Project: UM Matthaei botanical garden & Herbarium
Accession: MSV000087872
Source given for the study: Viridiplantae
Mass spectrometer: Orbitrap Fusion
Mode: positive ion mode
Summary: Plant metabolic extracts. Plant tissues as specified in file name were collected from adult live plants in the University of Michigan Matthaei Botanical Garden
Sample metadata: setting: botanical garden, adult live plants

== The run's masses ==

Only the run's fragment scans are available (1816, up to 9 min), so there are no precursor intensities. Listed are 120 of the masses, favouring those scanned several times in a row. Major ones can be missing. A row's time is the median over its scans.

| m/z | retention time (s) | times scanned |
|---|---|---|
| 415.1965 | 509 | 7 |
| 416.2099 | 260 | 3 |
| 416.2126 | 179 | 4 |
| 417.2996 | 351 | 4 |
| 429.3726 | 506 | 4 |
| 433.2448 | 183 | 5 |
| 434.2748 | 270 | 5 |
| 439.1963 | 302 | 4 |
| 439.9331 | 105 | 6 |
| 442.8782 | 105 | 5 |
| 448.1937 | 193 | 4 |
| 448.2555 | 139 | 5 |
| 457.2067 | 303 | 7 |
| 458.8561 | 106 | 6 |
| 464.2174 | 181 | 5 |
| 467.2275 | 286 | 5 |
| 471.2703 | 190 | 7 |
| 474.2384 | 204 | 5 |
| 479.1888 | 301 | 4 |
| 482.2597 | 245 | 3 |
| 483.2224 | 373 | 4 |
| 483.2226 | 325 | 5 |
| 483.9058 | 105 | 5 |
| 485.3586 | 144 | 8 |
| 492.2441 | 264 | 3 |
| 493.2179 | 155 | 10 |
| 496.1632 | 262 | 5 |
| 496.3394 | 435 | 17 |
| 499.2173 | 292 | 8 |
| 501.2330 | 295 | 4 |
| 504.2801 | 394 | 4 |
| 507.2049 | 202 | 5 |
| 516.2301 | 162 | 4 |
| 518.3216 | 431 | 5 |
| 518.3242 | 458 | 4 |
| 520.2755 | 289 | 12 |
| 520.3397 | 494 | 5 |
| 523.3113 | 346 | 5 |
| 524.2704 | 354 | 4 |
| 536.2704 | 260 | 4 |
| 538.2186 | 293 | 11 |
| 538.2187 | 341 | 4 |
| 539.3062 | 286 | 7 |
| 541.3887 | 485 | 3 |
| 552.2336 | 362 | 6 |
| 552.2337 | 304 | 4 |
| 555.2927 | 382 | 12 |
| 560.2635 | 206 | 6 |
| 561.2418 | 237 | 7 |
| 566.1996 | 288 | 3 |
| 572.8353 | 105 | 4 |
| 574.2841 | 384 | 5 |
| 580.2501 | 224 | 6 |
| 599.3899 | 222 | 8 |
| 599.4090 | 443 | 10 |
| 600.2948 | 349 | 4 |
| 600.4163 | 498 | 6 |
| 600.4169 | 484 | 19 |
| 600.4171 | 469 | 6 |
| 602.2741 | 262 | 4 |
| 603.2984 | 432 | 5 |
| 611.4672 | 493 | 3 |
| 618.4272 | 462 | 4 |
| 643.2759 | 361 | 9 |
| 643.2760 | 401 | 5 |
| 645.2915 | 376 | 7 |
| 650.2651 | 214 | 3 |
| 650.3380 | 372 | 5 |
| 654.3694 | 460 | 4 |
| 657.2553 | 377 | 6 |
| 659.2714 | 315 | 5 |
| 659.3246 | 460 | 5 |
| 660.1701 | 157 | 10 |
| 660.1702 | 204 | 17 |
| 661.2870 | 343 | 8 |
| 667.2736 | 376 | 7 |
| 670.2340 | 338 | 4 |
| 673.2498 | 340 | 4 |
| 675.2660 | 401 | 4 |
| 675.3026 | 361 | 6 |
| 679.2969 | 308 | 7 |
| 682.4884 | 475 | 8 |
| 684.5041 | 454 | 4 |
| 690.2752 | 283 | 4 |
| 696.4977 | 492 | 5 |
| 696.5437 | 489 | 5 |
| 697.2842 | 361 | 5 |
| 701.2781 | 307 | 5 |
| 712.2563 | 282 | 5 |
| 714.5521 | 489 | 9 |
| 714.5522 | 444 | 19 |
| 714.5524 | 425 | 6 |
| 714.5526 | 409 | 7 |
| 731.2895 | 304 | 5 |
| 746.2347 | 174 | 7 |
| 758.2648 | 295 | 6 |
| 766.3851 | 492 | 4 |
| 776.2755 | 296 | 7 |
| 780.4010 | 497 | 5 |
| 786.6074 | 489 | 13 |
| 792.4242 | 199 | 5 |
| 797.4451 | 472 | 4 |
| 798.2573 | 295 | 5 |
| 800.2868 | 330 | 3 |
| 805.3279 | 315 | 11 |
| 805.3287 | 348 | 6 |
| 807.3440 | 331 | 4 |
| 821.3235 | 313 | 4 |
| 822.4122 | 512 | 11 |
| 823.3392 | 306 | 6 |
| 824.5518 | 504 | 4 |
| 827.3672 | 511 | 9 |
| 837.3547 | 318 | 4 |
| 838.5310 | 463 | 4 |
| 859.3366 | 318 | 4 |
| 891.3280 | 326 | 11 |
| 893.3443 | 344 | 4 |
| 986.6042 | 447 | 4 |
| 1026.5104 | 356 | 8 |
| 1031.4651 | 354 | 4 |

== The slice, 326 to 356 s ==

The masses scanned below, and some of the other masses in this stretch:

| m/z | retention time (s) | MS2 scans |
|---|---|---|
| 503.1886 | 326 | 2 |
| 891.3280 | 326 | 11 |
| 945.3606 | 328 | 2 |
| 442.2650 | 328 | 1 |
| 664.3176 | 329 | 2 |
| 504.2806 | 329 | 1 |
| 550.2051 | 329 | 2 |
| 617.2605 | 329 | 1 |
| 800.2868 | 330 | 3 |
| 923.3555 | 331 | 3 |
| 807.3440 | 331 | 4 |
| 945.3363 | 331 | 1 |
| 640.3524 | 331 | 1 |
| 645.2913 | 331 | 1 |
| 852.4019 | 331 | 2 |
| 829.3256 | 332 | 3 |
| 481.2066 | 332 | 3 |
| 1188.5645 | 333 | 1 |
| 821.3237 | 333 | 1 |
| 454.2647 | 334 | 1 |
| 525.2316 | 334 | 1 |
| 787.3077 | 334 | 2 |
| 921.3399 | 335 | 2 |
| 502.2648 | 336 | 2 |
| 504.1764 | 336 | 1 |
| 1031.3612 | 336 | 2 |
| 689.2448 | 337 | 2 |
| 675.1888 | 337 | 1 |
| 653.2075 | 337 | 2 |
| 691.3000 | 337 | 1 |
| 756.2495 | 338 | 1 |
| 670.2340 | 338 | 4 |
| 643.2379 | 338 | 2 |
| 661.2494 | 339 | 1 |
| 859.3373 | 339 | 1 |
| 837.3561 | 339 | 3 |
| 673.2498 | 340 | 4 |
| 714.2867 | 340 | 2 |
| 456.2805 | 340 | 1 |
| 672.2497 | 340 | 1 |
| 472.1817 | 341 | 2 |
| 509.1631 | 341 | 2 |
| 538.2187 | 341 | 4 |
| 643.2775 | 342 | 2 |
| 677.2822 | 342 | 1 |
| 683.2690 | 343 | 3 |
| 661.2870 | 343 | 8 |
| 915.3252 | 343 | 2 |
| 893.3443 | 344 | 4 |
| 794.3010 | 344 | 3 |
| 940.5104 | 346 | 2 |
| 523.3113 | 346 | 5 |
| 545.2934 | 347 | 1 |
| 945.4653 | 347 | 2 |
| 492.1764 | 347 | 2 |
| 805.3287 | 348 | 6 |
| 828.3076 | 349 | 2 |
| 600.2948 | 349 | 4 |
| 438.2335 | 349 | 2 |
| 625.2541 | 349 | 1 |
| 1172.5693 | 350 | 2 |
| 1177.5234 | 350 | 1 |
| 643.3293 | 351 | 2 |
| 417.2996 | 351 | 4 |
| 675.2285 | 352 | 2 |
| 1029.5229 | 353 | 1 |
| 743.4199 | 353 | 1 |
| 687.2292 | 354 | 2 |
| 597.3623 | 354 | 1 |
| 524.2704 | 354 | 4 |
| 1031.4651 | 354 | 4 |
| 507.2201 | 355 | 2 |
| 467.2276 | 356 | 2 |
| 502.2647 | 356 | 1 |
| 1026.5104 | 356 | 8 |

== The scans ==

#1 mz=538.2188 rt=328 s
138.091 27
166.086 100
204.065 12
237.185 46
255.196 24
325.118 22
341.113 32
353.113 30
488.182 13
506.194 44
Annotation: C28H32N3O8+; most likely C28H31N3O8 as [M+H]+. No structure assigned. Confidence 0.79.
Peaks:
  138.091 C8H12NO+
  166.086 C9H12NO2+
  204.065 C11H10NO3+
  237.185 C15H25O2+
  325.118 C18H17N2O4+
  341.113 C18H17N2O5+ (C10H15NO3 lost)
  353.113 C19H17N2O5+ (C9H15NO3 lost)
  488.182 C27H26N3O6+
  506.194 C27H28N3O7+ (CH4O lost)

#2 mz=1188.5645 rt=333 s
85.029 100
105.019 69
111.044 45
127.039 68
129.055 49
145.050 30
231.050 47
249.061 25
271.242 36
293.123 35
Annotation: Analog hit: Capsianoside ii | C=CC(C)(CCC=C(C)CCC=C(C)CCC=C(C)COC1OC(C)C(O)C(OC2OC(COC3OC(C)C(O)C(O)C3O)C(O)C(O)C2O)C1O)OC1OC(CO)C(O)C(O)C1OC1OC(CO)C(O)C(O)C1O | [M+NH4]+ | delta +86.0004 | +C3H2O3. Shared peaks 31, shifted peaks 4. Likely C53H86O28, observed as [M+NH4]+. The scaffold is a hypothesis.
Peaks:
  85.029 C4H5O2+
  111.044 C6H7O2+
  127.039 C6H7O3+
  129.055 C6H9O3+
  145.050 C6H9O4+
  231.050 C9H11O7+
  249.061 C9H13O8+
  271.242 C20H31+
  293.123 C12H21O8+

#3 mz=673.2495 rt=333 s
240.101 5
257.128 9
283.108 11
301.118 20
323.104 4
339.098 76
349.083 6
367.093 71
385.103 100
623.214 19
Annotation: C35H37N4O10+; most likely C35H36N4O10 as [M+H]+. No structure assigned. Confidence 0.94. Likely class: Tetrapyrroles and derivatives.
Peaks:
  257.128 C15H17N2O2+
  283.108 C16H15N2O3+
  301.118 C16H17N2O4+
  323.104 C18H15N2O4+
  339.098 C18H15N2O5+
  349.083 C19H13N2O5+
  367.093 C19H15N2O6+
  385.103 C19H17N2O7+
  623.214 C34H31N4O8+

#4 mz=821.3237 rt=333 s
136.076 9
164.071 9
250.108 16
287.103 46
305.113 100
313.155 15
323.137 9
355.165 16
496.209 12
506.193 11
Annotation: C41H49N4O14+; most likely C41H48N4O14 as [M+H]+. No structure assigned. Confidence 0.89. Likely class: Tetrapyrroles and derivatives. A better scan would help confirm this.
Ranked candidates:
  COC(=O)C1C(=O)c2c([nH]c(Cc3[nH]c(C=O)c(C)c3CCOC3OC(CO)C(O)C(O)C3O)c2C)C1c1[nH]c(C=C2NC(=O)C(C3CO3)=C2C)c(C)c1CCC(=O)O as [M+H]+ (in silico), p=0.08
  Ep-PxB-2, COC(=O)C1C(=O)c2c([nH]c(Cc3[nH]c(C=O)c(C)c3CCOC3OC(CO)C(O)C(O)C3O)c2C)C1c1[nH]c(C=C2NC(=O)C(C(O)CO)=C2C)c(C)c1CCC(=O)O as [M+H-H2O]+, p=0.03
  other, p=0.89
Peaks:
  136.076 C8H10NO+
  164.071 C9H10NO2+
  250.108 C13H16NO4+
  287.103 C15H15N2O4+
  305.113 C15H17N2O5+
  313.155 C18H21N2O3+
  355.165 C20H23N2O4+
  496.209 C26H30N3O7+
  506.193 C27H28N3O7+

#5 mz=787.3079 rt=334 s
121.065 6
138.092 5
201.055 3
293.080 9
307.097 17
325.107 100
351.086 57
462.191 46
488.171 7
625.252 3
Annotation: C42H47N2O13+; most likely C42H46N2O13 as [M+H]+. No structure assigned. Confidence 1.00. Likely class: 2-arylbenzofuran flavonoids.
Peaks:
  121.065 C8H9O+
  138.092 C8H12NO+
  293.080 C18H13O4+
  307.097 C19H15O4+
  325.107 C19H17O5+
  351.086 C20H15O6+
  462.191 C27H28NO6+
  488.171 C28H26NO7+

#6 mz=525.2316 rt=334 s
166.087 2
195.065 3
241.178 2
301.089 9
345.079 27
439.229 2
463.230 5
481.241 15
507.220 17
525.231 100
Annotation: C24H38NaO11+; most likely C24H38O11 as [M+Na]+. No structure assigned. A better scan would help confirm this. Confidence 0.90.
Peaks:
  195.065 C10H11O4+
  241.178 C12H26NaO3+
  301.089 C11H18NaO8+
  345.079 C12H18NaO10+ (C12H20O lost)
  463.230 C23H36NaO8+ (CH2O3 lost)
  481.241 C23H38NaO9+ (CO2 lost)
  507.220 C24H36NaO10+ (H2O lost)
  525.231 C24H38NaO11+ (precursor)

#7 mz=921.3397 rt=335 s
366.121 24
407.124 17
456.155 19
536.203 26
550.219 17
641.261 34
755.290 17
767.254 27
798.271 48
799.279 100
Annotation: Tentative composition C44H57O21+. Another ion of the same compound would help confirm this. Confidence 0.65.
Peaks:
  536.203 C30H32O9+•
  550.219 C31H34O9+•
  641.261 C34H41O12+
  755.290 C39H47O15+ (C5H10O6 lost)
  798.271 C40H46O17+•
  799.279 C40H47O17+ (C4H10O4 lost)

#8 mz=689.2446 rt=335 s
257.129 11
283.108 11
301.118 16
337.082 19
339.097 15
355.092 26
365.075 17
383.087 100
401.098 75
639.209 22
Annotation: C35H37N4O11+; most likely C35H36N4O11 as [M+H]+. No structure assigned. Confidence 0.86.
Peaks:
  257.129 C15H17N2O2+
  283.108 C16H15N2O3+
  301.118 C16H17N2O4+
  337.082 C18H13N2O5+
  339.097 C18H15N2O5+
  355.092 C18H15N2O6+
  365.075 C16H15NO9+•
  383.087 C19H15N2O7+
  401.098 C19H17N2O8+
  639.209 C34H31N4O9+

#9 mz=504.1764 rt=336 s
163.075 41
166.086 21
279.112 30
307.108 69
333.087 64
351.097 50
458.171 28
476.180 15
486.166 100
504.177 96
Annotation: C27H26N3O7+; most likely C27H25N3O7 as [M+H]+. No structure assigned. Confidence 0.82.
Ranked candidates for C27H25N3O7 [M+H]+:
  COC(=O)c1ccc(N=c2oc3c(C)ncc(CO)c3cc2C(=O)Nc2ccc(OC)cc2OC)cc1, p=0.38
  COc1cc(NCc2cn(-c3ccc(C(=O)O)cc3)nc2-c2ccc(C(=O)O)cc2)cc(OC)c1OC, p=0.03
  other, p=0.59
Peaks:
  163.075 C10H11O2+
  166.086 C9H12NO2+
  279.112 C17H15N2O2+
  307.108 C18H15N2O3+ (C9H11NO4 lost)
  333.087 C19H13N2O4+ (C8H13NO3 lost)
  351.097 C19H15N2O5+ (C8H11NO2 lost)
  458.171 C26H24N3O5+ (CH2O2 lost)
  486.166 C27H24N3O6+ (H2O lost)
  504.177 C27H26N3O7+ (precursor)

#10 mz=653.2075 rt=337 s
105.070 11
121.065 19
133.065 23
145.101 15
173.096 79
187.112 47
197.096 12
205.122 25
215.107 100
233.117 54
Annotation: C30H37O16+; most likely C30H36O16 as [M+H]+. No structure assigned. A better scan would help confirm this. Confidence 0.72.
Peaks:
  105.070 C8H9+
  121.065 C8H9O+
  133.065 C9H9O+
  145.101 C11H13+
  173.096 C12H13O+
  187.112 C13H15O+
  197.096 C14H13O+
  205.122 C13H17O2+
  215.107 C14H15O2+
  233.117 C14H17O3+

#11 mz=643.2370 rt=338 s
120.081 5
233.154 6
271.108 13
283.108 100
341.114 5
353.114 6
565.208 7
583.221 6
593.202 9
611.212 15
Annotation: Tentative composition C33H39O13+. A better scan would help confirm this. Much of the strong signal is not assigned to this ion.

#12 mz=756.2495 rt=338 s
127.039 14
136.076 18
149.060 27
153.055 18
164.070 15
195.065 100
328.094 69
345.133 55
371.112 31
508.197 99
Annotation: C37H42NO16+; most likely C37H41NO16 as [M+H]+. No structure assigned. Confidence 0.76.
Peaks:
  127.039 C6H7O3+
  136.076 C8H10NO+
  149.060 C9H9O2+
  153.055 C8H9O3+
  164.070 C9H10NO2+
  195.065 C10H11O4+
  328.094 C18H16O6+•
  345.133 C19H21O6+
  371.112 C20H19O7+
  508.197 C28H30NO8+

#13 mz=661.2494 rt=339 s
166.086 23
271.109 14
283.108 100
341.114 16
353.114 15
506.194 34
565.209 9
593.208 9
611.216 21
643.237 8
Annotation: No confident match or formula.

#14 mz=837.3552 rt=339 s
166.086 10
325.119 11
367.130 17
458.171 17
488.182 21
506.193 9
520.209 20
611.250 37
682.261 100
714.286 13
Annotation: Tentative composition C42H53N4O14+. Confidence 0.69.
Peaks:
  166.086 C9H12NO2+
  325.119 C18H17N2O4+
  367.130 C20H19N2O5+
  458.171 C26H24N3O5+
  488.182 C27H26N3O6+
  506.193 C27H28N3O7+
  520.209 C28H30N3O7+
  682.261 C34H40N3O12+ (C8H13NO2 lost)
  714.286 C35H44N3O13+ (C7H9NO lost)

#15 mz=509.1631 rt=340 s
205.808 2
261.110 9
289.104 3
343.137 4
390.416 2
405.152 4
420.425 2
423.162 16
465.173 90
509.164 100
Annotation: C22H30NaO12+; most likely C22H30O12 as [M+Na]+. No structure assigned. Confidence 0.87.
Peaks:
  261.110 C13H18NaO4+
  343.137 C14H24NaO8+ (C8H6O4 lost)
  423.162 C19H28NaO9+ (C3H2O3 lost)
  465.173 C21H30NaO10+ (CO2 lost)
  509.164 C22H30NaO12+ (precursor)

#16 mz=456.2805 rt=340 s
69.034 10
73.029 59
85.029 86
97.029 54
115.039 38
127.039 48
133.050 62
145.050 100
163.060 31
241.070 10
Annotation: Tentatively CCCCCCCCOC1OC(COC2OC(C)C(O)C(O)C2O)C(O)C(O)C1O or a related isomer (C20H38O10, [M+NH4]+). Confidence 0.52.
Peaks:
  69.034 C4H5O+
  73.029 C3H5O2+
  85.029 C4H5O2+
  97.029 C5H5O2+
  115.039 C5H7O3+
  127.039 C6H7O3+
  133.050 C5H9O4+
  145.050 C6H9O4+
  163.060 C6H11O5+

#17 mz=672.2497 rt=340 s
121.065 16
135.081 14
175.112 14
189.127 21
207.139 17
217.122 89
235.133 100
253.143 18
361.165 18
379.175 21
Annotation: C30H42NO16+; most likely C30H38O16 as [M+NH4]+. No structure assigned. Confidence 0.75.
Peaks:
  121.065 C8H9O+
  135.081 C9H11O+
  175.112 C12H15O+
  189.127 C13H17O+
  207.139 C13H19O2+
  217.122 C14H17O2+
  235.133 C14H19O3+
  361.165 C20H25O6+
  379.175 C20H27O7+

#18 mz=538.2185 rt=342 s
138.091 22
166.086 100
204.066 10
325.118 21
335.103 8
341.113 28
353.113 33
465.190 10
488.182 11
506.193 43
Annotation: C28H32N3O8+; most likely C28H31N3O8 as [M+H]+. No structure assigned. Confidence 0.82.
Peaks:
  138.091 C8H12NO+
  166.086 C9H12NO2+
  204.066 C11H10NO3+
  325.118 C18H17N2O4+
  335.103 C19H15N2O4+
  341.113 C18H17N2O5+ (C10H15NO3 lost)
  353.113 C19H17N2O5+ (C9H15NO3 lost)
  488.182 C27H26N3O6+
  506.193 C27H28N3O7+ (CH4O lost)

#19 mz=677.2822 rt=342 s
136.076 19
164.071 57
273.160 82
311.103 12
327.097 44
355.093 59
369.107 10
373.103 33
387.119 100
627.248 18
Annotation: Ranked ion formulas (unconfirmed): C35H41N4O10+ 0.13. Low-mass fragments fit 136.076 C8H10NO+. Commonly read as 136.076 (tyrosine immonium), though other structures fit.

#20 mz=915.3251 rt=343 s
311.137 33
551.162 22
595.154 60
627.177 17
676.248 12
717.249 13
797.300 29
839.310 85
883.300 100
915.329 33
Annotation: C44H52N4NaO16+; most likely C44H52N4O16 as [M+Na]+. No structure assigned. Another ion of the same compound would help confirm this. Confidence 0.90.
Peaks:
  311.137 C16H20N2NaO3+
  676.248 C33H39N3NaO11+
  883.300 C43H48N4NaO15+ (CH4O lost)
  915.329 C44H52N4NaO16+ (precursor)

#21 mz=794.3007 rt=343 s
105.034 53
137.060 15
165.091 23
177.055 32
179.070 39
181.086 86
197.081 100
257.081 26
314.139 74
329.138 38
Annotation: Tentative composition C41H48NO15+. Confidence 0.59.
Peaks:
  105.034 C7H5O+
  137.060 C8H9O2+
  165.091 C10H13O2+
  177.055 C10H9O3+
  179.070 C10H11O3+
  181.086 C10H13O3+
  197.081 C10H13O4+
  257.081 C15H13O4+
  314.139 C18H20NO4+
  329.138 C19H21O5+

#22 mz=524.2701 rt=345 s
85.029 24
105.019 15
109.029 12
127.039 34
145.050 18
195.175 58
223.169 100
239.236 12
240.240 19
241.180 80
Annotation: Tentative composition C23H42NO12+. A better scan would help confirm this. Confidence 0.60.
Peaks:
  85.029 C4H5O2+
  105.019 C3H5O4+
  109.029 C6H5O2+
  127.039 C6H7O3+
  145.050 C6H9O4+
  195.175 C13H23O+
  223.169 C14H23O2+
  239.236 C16H31O+
  241.180 C14H25O3+

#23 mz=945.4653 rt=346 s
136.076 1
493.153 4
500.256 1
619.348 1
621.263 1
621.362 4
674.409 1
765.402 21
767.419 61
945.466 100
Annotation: C44H74NaO20+; most likely C44H74O20 as [M+Na]+. No structure assigned. Confidence 0.84.
Peaks:
  493.153 C18H30NaO14+
  621.362 C32H54NaO10+
  765.402 C38H62NaO14+ (C6H12O6 lost)
  767.419 C38H64NaO14+ (C6H10O6 lost)
  945.466 C44H74NaO20+ (precursor)

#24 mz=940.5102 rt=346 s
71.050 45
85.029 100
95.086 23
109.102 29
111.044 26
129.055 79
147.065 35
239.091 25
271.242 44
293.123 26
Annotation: Elutes with scan 23, and the two masses fit one molecule, C44H74O20, as [M+Na]+ there and [M+NH4]+ here. Hexsose-deoxyHexose + Hexsose-deoxyHexose + C20H32, C=CC(C)(CCC=C(C)CCC=C(C)CCC=C(C)COC1OC(COC2OC(C)C(O)C(O)C2O)C(O)C(O)C1O)OC1OC(CO)C(OC2OC(C)C(O)C(O)C2O)C(O)C1O or a close isomer (C44H74O20, [M+NH4]+). Confidence 0.96.
Peaks:
  71.050 C4H7O+
  85.029 C4H5O2+
  95.086 C7H11+
  109.102 C8H13+
  111.044 C6H7O2+
  129.055 C6H9O3+
  147.065 C6H11O4+
  239.091 C12H15O5+
  271.242 C20H31+
  293.123 C12H21O8+

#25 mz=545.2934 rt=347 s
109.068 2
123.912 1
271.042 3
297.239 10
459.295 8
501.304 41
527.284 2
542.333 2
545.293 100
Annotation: Mass differences fit CO2 to 501.304.

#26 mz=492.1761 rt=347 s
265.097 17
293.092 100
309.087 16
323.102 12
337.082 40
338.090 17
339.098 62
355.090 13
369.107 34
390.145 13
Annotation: Tentative composition C26H26N3O7+. Confidence 0.63.
Peaks:
  265.097 C16H13N2O2+
  293.092 C17H13N2O3+ (C9H13NO4 lost)
  309.087 C17H13N2O4+ (C9H13NO3 lost)
  323.102 C18H15N2O4+ (C8H11NO3 lost)
  337.082 C18H13N2O5+ (C8H13NO2 lost)
  338.090 C18H14N2O5+•
  339.098 C18H15N2O5+ (C8H11NO2 lost)
  390.145 C22H20N3O4+ (C4H6O3 lost)

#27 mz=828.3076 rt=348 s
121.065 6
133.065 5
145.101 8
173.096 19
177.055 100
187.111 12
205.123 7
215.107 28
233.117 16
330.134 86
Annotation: Low-mass fragments fit 145.101 C11H13+, 121.065 C8H9O+.

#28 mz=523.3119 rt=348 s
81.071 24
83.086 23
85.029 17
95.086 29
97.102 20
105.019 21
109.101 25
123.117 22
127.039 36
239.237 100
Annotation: C25H47O11+; most likely C25H46O11 as [M+H]+. No structure assigned. Confidence 0.74.
Peaks:
  81.071 C6H9+
  83.086 C6H11+
  85.029 C4H5O2+
  95.086 C7H11+
  97.102 C7H13+
  105.019 C3H5O4+
  109.101 C8H13+
  123.117 C9H15+
  127.039 C6H7O3+
  239.237 C16H31O+

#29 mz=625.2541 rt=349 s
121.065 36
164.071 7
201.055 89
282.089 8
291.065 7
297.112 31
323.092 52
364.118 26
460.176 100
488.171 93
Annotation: Tentatively Cannabisin D, COc1cc(C2c3cc(O)c(OC)cc3C=C(C(=O)NCCc3ccc(O)cc3)C2C(=O)NCCc2ccc(O)cc2)ccc1O or a related isomer (C36H36N2O8, [M+H]+). Confidence 0.52.
Ranked candidates for C36H36N2O8 [M+H]+:
  Cannabisin D, COc1cc(C2c3cc(O)c(OC)cc3C=C(C(=O)NCCc3ccc(O)cc3)C2C(=O)NCCc2ccc(O)cc2)ccc1O, p=0.32
  COc1cc(C2c3cc(O)c(OC)cc3C(=CC(=O)NCCc3ccc(O)cc3)C2C(=O)NCCc2ccc(O)cc2)ccc1O, p=0.08
  Grossamide or its isomer, COc1cc(C2Oc3c(OC)cc(C=CC(=O)NCCc4ccc(O)cc4)cc3C2C(=O)NCCc2ccc(O)cc2)ccc1O, p=0.06
  Heliotropamide, COc1cc(C=C2C(=O)N(CCc3ccc(O)cc3)C(c3ccc(O)c(OC)c3)C2C(=O)NCCc2ccc(O)cc2)ccc1O, p=0.03
  COc1cc(C=C(C(=O)NCCc2ccc(O)cc2)C(=Cc2ccc(O)c(OC)c2)C(=O)NCCc2ccc(O)cc2)ccc1O, p=0.03
  other, p=0.48
Peaks:
  121.065 C8H9O+
  164.071 C9H10NO2+
  201.055 C12H9O3+
  291.065 C18H11O4+
  297.112 C18H17O4+
  323.092 C19H15O5+
  364.118 C21H18NO5+
  460.176 C27H26NO6+ (C9H11NO2 lost)
  488.171 C28H26NO7+ (C8H11NO lost)

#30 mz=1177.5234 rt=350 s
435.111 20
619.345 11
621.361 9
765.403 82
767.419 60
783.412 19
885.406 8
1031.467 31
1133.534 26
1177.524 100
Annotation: C62H81O22+; most likely C31H40O11 as [2M+H]+. No structure assigned. Another ion of the same compound would help confirm this. Confidence 0.74.
Peaks:
  765.403 C47H57O9+
  767.419 C47H59O9+
  783.412 C47H59O10+
  885.406 C50H61O14+
  1031.467 C56H71O18+ (C6H10O4 lost)
  1133.534 C61H81O20+ (CO2 lost)
  1177.524 C62H81O22+ (precursor)

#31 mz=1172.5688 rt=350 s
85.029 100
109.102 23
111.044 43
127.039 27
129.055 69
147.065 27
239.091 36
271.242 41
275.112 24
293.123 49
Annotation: Low-mass fragments fit 147.065 C6H11O4+, 129.055 C6H9O3+, 127.039 C6H7O3+, 111.044 C6H7O2+, 109.102 C8H13+, 85.029 C4H5O2+.

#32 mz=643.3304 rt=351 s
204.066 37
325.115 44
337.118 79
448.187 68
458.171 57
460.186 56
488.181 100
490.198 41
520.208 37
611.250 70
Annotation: Tentative composition C30H52NaO13+. A better scan would help confirm this. Much of the strong signal is not assigned to this ion.

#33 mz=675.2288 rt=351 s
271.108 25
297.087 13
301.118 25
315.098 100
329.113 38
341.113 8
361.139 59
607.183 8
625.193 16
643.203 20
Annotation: C34H35N4O11+; most likely C34H34N4O11 as [M+H]+. No structure assigned. Confidence 0.81.
Peaks:
  271.108 C15H15N2O3+
  297.087 C16H13N2O4+
  301.118 C16H17N2O4+
  315.098 C16H15N2O5+
  329.113 C17H17N2O5+
  341.113 C18H17N2O5+
  361.139 C18H21N2O6+
  607.183 C33H27N4O8+
  625.193 C33H29N4O9+
  643.203 C33H31N4O10+ (CH4O lost)

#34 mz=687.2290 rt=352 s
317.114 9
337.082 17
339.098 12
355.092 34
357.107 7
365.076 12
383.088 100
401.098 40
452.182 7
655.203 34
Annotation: C35H35N4O11+; most likely C35H34N4O11 as [M+H]+. No structure assigned. Confidence 0.74.
Peaks:
  317.114 C16H17N2O5+
  337.082 C18H13N2O5+
  339.098 C18H15N2O5+
  355.092 C18H15N2O6+
  365.076 C19H13N2O6+
  383.088 C19H15N2O7+
  401.098 C19H17N2O8+
  452.182 C24H26N3O6+
  655.203 C34H31N4O10+ (CH4O lost)

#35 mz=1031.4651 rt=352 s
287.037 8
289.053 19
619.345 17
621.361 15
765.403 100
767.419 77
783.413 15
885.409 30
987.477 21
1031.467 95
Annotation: Likely Nicotianoside IV, C=CC(C)(CCC=C(C)CCC=C(C)CCC=C(C)COC1OC(CO)C(OC2OC(C)C(O)C(O)C2O)C(O)C1O)OC1OC(COC(=O)CC(=O)O)C(OC2OC(C)C(O)C(O)C2O)C(O)C1O or a close isomer (C47H76O23, [M+Na]+). Confidence 0.80.
Peaks:
  287.037 C9H12NaO9+
  289.053 C9H14NaO9+
  619.345 C32H52NaO10+
  621.361 C32H54NaO10+
  765.403 C38H62NaO14+
  767.419 C38H64NaO14+
  783.413 C38H64NaO15+
  885.409 C41H66NaO19+ (C6H10O4 lost)
  987.477 C46H76NaO21+ (CO2 lost)
  1031.467 C47H76NaO23+ (precursor)

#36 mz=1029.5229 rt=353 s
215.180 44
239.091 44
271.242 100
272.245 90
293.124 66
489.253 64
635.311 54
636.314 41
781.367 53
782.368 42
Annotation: Tentative composition C51H81O21+. Another ion of the same compound would help confirm this. Confidence 0.81.
Peaks:
  215.180 C16H23+
  239.091 C12H15O5+
  271.242 C20H31+
  293.124 C12H21O8+
  635.311 C26H51O17+
  636.314 C33H48O12+•
  781.367 C39H57O16+

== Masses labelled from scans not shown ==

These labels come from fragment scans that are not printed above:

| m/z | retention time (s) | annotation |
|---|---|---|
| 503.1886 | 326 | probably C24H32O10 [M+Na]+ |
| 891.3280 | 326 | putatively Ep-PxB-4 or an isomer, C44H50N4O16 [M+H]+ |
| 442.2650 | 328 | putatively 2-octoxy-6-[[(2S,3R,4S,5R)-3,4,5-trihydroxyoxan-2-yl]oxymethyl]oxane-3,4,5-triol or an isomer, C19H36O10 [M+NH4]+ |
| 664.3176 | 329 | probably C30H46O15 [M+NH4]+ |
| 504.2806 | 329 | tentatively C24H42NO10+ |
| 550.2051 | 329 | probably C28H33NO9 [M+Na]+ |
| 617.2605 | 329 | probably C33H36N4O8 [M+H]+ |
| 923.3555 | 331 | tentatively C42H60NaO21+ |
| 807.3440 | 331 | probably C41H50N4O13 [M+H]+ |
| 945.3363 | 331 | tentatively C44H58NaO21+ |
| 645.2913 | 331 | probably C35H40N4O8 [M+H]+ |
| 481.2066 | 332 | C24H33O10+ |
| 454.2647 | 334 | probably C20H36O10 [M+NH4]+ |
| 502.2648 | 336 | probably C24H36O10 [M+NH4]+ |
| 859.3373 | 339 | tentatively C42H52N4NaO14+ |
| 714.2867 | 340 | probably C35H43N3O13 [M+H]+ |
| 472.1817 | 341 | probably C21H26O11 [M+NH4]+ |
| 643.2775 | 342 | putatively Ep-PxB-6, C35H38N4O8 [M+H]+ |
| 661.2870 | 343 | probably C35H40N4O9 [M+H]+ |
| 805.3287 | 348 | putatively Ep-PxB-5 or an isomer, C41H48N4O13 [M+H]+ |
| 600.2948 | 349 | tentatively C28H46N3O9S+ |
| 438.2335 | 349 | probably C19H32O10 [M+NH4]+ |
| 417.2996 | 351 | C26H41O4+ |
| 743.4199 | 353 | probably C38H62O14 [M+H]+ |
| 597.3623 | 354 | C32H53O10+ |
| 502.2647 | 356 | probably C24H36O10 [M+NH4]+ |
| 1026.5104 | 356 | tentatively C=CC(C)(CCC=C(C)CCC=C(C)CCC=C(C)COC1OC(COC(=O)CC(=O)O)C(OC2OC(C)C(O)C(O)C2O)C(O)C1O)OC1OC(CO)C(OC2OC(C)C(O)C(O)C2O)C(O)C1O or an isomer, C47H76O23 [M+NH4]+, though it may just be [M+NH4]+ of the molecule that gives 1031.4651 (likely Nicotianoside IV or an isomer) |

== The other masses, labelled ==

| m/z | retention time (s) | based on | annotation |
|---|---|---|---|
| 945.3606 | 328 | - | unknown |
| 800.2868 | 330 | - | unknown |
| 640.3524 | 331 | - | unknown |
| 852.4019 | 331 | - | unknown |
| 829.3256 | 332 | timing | probably [M+Na]+ of the molecule that gives 807.3440 (C41H50N4O13) |
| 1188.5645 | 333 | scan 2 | probably C53H86O28 [M+NH4]+ |
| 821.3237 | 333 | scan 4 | probably C41H48N4O14 [M+H]+ |
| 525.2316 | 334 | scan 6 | probably C24H38O11 [M+Na]+ |
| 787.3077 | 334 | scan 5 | probably C42H46N2O13 [M+H]+ |
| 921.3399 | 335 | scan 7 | tentatively C44H57O21+ |
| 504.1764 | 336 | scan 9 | probably C27H25N3O7 [M+H]+ |
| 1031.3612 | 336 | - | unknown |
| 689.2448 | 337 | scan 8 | probably C35H36N4O11 [M+H]+ |
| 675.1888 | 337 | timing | probably [M+Na]+ of the molecule that gives 653.2075 (C30H36O16) |
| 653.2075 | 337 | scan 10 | probably C30H36O16 [M+H]+ |
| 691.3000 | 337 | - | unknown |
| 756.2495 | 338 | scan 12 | probably C37H41NO16 [M+H]+ |
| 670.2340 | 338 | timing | probably [M+NH4]+ of the molecule that gives 653.2075 (C30H36O16) |
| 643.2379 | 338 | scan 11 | tentatively C33H39O13+ (the spectrum may be mixed) |
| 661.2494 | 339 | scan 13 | unknown |
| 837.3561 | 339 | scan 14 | tentatively C42H53N4O14+ |
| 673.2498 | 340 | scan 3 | probably C35H36N4O10 [M+H]+ |
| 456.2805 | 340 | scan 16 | tentatively CCCCCCCCOC1OC(COC2OC(C)C(O)C(O)C2O)C(O)C(O)C1O or an isomer, C20H38O10 [M+NH4]+ |
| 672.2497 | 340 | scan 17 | probably C30H38O16 [M+NH4]+ |
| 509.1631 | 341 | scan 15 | probably C22H30O12 [M+Na]+ |
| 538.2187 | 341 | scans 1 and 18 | probably C28H31N3O8 [M+H]+ |
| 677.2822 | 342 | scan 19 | unknown |
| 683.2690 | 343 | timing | probably [M+Na]+ of the molecule that gives 661.2870 (C35H40N4O9) |
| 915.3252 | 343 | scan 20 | probably C44H52N4O16 [M+Na]+ |
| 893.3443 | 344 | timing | probably [M+H]+ of the molecule that gives 915.3252 (C44H52N4O16) |
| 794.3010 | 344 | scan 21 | tentatively C41H48NO15+ |
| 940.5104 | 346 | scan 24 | Hexsose-deoxyHexose + Hexsose-deoxyHexose + C20H32 or an isomer, C44H74O20 [M+NH4]+ |
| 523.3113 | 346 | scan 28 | probably C25H46O11 [M+H]+ |
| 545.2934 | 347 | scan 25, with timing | probably [M+Na]+ of the molecule that gives 523.3113 (C25H46O11) |
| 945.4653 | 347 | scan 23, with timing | probably [M+Na]+ of the molecule that gives 940.5104 (C44H74O20) |
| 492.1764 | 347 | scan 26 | tentatively C26H26N3O7+ |
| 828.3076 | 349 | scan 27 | unknown |
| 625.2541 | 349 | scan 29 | tentatively Cannabisin D or an isomer, C36H36N2O8 [M+H]+ |
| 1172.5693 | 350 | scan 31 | unknown |
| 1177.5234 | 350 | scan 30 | probably C31H40O11 [2M+H]+ |
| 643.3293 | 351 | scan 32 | tentatively C30H52NaO13+ (the spectrum may be mixed) |
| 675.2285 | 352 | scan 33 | probably C34H34N4O11 [M+H]+ |
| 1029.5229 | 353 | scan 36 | tentatively C51H81O21+ |
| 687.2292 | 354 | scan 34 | probably C35H34N4O11 [M+H]+ |
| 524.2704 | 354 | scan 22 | tentatively C23H42NO12+ |
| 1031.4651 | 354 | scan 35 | likely Nicotianoside IV or an isomer, C47H76O23 [M+Na]+ |
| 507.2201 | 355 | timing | probably [M+Na]+ of the molecule that gives 502.2647 (C24H36O10) |
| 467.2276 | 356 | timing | probably [M+H-H2O]+ of the molecule that gives 502.2647 (C24H36O10) |

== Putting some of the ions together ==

- At 331 s, 2 masses probably come from one molecule, C41H50N4O13: 807.3440 [M+H]+ and 829.3256 [M+Na]+.
- At 337 s, 3 masses probably come from one molecule, C30H36O16: 653.2075 [M+H]+, 675.1888 [M+Na]+ and 670.2340 [M+NH4]+.
- At 343 s, 2 masses probably come from one molecule, C35H40N4O9: 661.2870 [M+H]+ and 683.2690 [M+Na]+.
- At 343 s, 2 masses probably come from one molecule, C44H52N4O16: 915.3252 [M+Na]+ and 893.3443 [M+H]+.
- At 346 s, 2 masses probably come from one molecule, Hexsose-deoxyHexose + Hexsose-deoxyHexose + C20H32 or an isomer (C44H74O20): 940.5104 [M+NH4]+ and 945.4653 [M+Na]+.
- At 346 s, 2 masses probably come from one molecule, C25H46O11: 523.3113 [M+H]+ and 545.2934 [M+Na]+.
- At 356 s, 3 masses probably come from one molecule, C24H36O10: 502.2647 [M+NH4]+, 507.2201 [M+Na]+ and 467.2276 [M+H-H2O]+.